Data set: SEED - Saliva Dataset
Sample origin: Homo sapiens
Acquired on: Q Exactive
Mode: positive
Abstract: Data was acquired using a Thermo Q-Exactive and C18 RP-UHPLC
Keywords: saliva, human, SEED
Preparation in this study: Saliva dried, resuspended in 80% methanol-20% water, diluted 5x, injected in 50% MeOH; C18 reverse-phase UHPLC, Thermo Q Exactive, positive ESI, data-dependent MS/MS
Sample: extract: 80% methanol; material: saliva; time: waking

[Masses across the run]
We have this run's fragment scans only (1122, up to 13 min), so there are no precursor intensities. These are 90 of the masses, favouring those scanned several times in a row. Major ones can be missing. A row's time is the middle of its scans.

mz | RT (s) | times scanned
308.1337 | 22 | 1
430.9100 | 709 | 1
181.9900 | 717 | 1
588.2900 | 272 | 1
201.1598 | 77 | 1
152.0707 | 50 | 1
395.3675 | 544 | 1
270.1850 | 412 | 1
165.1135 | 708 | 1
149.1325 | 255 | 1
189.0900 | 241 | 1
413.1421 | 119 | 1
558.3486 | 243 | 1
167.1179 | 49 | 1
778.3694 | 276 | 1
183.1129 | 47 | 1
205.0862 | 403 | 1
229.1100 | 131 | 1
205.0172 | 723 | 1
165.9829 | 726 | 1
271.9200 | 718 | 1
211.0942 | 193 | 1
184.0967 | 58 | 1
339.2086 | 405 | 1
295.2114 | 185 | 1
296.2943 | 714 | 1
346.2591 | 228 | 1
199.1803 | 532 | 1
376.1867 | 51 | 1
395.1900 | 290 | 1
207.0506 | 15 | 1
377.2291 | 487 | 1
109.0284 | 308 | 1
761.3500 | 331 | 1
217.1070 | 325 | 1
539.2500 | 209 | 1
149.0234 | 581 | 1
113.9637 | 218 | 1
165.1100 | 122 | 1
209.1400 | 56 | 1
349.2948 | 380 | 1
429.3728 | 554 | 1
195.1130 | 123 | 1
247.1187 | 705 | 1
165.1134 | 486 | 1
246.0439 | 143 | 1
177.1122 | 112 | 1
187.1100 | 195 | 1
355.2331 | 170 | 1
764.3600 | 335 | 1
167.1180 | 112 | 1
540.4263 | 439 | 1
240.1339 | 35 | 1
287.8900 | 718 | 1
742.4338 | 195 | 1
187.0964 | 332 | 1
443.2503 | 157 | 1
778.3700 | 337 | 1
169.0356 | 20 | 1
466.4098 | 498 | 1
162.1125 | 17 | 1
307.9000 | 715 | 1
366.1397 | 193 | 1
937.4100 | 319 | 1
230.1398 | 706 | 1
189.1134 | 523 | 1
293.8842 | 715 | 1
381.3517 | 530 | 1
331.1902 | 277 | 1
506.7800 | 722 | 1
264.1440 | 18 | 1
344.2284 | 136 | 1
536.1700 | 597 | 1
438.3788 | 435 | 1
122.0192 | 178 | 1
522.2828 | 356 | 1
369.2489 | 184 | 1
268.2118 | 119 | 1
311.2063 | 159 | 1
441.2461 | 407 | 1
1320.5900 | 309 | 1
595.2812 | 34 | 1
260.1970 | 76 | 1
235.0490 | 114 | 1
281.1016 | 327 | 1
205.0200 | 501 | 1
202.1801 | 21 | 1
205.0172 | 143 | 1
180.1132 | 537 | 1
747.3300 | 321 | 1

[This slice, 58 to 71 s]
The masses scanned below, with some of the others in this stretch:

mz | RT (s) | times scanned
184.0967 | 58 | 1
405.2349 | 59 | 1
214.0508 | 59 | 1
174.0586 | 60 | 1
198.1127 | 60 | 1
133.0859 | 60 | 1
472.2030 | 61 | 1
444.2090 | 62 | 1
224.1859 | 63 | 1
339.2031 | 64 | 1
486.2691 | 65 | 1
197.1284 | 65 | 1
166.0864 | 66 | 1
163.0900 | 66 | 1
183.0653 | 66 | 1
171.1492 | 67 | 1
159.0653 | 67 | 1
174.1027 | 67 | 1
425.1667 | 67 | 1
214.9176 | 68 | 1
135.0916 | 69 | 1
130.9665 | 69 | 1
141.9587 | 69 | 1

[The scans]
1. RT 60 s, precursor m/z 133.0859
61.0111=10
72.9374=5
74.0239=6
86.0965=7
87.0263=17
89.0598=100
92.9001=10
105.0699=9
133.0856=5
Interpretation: C6H13O3+; most likely C6H12O3 as [M+H]+. No structure assigned.
Possible structures for C6H12O3 [M+H]+ (probability): Paraldehyde, CC1OC(C)OC(C)O1, p=0.32; 9-Crown-3, C1COCCOCCO1, p=0.21; 2-(2-ethenoxyethoxy)ethanol, C=COCCOCCO, p=0.07; other, p=0.40

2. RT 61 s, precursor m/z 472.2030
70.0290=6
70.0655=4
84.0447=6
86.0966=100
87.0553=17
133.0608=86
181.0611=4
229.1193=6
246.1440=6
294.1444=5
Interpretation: Ion formula probably C19H30N5O9+.
Possible structures for C19H29N5O9 [M+H]+ (probability): CC(C)CC(NC(=O)C(CC(=O)O)NC(=O)C1CCC(=O)N1)C(=O)NC(CC(N)=O)C(=O)O (in silico), p=0.15; other, p=0.85

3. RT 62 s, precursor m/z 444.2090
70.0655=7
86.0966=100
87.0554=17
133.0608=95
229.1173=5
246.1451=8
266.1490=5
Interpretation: C18H30N5O8+; most likely C18H29N5O8 as [M+H]+. No structure assigned.
Possible structures for C18H29N5O8 [M+H]+ (probability): CC(C)CC(NC(=O)C(CO)NC(=O)C1CCC(=O)N1)C(=O)NC(CC(N)=O)C(=O)O (in silico), p=0.16; other, p=0.84

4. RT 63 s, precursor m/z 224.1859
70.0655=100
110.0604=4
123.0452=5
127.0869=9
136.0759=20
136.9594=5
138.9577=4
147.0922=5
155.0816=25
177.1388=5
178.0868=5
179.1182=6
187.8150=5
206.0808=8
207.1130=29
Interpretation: Ion formula probably C10H26NO4+. This scan alone may not settle the call.
Possible structures for C10H22O4 [M+NH4]+ (probability): Triethylene glycol monobutyl ether, CCCCOCCOCCOCCO, p=0.10; other, p=0.90

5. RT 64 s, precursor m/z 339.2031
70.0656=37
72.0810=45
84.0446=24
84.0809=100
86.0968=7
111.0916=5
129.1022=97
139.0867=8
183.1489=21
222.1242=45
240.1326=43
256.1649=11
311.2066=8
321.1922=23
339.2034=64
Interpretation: Assigned product ions: 129.1022 C6H13N2O+, 84.0809 C5H10N+, 72.0810 C4H10N+. The ion is C16H27N4O4+.

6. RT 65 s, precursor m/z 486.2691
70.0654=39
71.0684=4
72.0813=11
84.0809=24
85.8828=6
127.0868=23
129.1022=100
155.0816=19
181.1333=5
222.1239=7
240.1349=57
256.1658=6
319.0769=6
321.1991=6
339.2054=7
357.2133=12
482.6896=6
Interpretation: Fragments with one fitting formula: 155.0816 C7H11N2O2+, 129.1022 C6H13N2O+, 127.0868 C6H11N2O+, 84.0809 C5H10N+, 70.0654 C4H8N+. Commonly read as 84.0809 (lysine or pipecolate immonium), 70.0654 (proline immonium), though other structures fit. No confident formula. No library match.

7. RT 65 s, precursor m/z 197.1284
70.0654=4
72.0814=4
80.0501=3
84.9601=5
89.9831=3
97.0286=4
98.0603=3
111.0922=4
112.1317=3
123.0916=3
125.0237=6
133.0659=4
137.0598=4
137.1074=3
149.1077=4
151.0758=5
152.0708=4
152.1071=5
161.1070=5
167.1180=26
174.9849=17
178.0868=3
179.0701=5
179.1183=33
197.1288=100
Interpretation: Peaks explained: 179.1183 C10H15N2O+, 167.1180 C9H15N2O+, 161.1070 C10H13N2+. The ion is C10H17N2O2+.

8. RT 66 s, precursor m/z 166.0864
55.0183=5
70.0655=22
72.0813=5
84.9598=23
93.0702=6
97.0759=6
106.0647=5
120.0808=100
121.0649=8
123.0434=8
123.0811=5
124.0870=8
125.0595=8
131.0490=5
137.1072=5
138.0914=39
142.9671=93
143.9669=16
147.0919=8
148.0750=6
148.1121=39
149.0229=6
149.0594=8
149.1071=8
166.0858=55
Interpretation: Neutral losses: CO to 138.0914, CH2O2 to 120.0808. The ion is C9H12NO2+.

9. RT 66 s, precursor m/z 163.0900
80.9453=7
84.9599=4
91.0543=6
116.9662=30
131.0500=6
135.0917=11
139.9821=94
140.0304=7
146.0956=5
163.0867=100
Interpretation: No confident formula. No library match.

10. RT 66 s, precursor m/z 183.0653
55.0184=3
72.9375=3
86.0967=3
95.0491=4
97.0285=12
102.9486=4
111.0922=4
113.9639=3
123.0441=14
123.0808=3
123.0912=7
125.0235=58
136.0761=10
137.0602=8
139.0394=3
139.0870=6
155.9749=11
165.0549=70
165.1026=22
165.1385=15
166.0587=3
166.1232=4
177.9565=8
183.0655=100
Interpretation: Assigned product ions: 165.0549 C9H9O3+, 125.0235 C6H5O3+, 123.0441 C7H7O2+, 97.0285 C5H5O2+. C9H11O4+; most likely C9H10O4 as [M+H]+. No structure assigned.

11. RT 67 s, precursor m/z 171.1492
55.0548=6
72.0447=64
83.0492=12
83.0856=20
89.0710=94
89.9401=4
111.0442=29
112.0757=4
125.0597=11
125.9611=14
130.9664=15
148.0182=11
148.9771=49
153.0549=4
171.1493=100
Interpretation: [M+H]+ of C9H18N2O; best candidate, uncertain: 3-Cyclohexyl-1,1-dimethylurea, CN(C)C(=O)NC1CCCCC1.
Possible structures for C9H18N2O [M+H]+ (probability): 3-Cyclohexyl-1,1-dimethylurea, CN(C)C(=O)NC1CCCCC1, p=0.59; N,N,4,4,6-pentamethyl-5,6-dihydro-1,3-oxazin-2-amine, CC1CC(C)(C)N=C(N(C)C)O1, p=0.03; other, p=0.38

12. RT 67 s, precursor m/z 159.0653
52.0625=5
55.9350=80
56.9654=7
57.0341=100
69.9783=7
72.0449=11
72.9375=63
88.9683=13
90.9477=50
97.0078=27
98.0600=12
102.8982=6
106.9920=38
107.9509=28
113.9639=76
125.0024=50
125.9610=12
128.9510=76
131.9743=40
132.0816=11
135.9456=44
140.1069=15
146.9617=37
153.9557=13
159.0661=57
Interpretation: Ion formula probably C7H11O4+. This scan alone may not settle the call. Much of the strong signal is not assigned to this ion.

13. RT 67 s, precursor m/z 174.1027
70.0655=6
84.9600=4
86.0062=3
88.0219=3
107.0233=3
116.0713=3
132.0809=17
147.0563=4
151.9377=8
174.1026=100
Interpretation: C10H12N3+; most likely C10H11N3 as [M+H]+. No structure assigned.

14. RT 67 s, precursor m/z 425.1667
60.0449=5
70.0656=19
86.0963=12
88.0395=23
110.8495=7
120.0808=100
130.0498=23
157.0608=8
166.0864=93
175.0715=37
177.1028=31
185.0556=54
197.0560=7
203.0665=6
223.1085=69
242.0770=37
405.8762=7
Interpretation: C18H25N4O8+; most likely C18H24N4O8 as [M+H]+. No structure assigned.
Possible structures for C18H24N4O8 [M+H]+ (probability): NC(CC(=O)O)C(=O)NC(CO)C(=O)NCC(=O)NC(Cc1ccccc1)C(=O)O (in silico), p=0.17; NC(CO)C(=O)NC(CC(=O)O)C(=O)NCC(=O)NC(Cc1ccccc1)C(=O)O (in silico), p=0.03; other, p=0.80

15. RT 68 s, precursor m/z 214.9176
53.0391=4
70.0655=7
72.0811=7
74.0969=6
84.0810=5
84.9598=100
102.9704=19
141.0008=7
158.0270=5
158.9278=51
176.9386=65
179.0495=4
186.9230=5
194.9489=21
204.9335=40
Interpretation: Reads as inorganic or metal-containing ion.

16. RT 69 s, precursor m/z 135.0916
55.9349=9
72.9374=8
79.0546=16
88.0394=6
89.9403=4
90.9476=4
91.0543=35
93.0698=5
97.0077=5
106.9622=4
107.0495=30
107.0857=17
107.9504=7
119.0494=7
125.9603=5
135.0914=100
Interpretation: The ion is C8H11N2+. This scan alone may not settle the call.

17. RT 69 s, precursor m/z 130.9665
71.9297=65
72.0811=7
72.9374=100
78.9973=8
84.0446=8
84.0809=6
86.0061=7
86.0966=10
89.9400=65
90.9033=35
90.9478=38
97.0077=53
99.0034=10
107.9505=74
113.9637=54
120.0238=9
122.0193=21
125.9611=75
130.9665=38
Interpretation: Probably not a sample metabolite as such: iron adduct ion, FeC2H5NO2+.

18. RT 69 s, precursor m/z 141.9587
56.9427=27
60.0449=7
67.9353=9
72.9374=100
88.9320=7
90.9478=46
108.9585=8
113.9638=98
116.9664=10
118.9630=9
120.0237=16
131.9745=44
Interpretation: Reads as inorganic or metal-containing ion.

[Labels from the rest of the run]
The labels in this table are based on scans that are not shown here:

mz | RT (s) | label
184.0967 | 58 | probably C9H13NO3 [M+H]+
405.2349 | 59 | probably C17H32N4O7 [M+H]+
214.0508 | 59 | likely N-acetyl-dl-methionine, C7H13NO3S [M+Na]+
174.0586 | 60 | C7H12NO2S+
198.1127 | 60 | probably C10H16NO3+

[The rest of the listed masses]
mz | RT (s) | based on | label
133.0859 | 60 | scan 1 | probably C6H12O3 [M+H]+
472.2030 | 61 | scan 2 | tentatively C19H30N5O9+
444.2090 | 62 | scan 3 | probably C18H29N5O8 [M+H]+
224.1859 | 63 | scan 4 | tentatively C10H26NO4+
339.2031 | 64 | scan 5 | C16H27N4O4+
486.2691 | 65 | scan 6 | unknown
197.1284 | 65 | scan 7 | C10H17N2O2+
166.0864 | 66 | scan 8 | probably C9H12NO2+
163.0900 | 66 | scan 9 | unknown
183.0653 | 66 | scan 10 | probably C9H10O4 [M+H]+
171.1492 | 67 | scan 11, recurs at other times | tentatively 3-Cyclohexyl-1,1-dimethylurea, C9H18N2O [M+H]+ (perhaps background, or a peak's tail)
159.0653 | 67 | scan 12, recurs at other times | tentatively C7H11O4+ (the spectrum may be mixed) (perhaps background, or a peak's tail)
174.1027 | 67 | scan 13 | probably C10H11N3 [M+H]+
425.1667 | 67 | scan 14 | probably C18H24N4O8 [M+H]+
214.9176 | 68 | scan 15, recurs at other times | probably an inorganic or metal-containing ion (perhaps background, or a peak's tail)
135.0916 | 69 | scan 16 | probably C8H11N2+
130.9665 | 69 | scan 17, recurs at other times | probably an iron adduct ion (perhaps background, or a peak's tail)
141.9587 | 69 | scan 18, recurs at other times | probably an inorganic or metal-containing ion (perhaps background, or a peak's tail)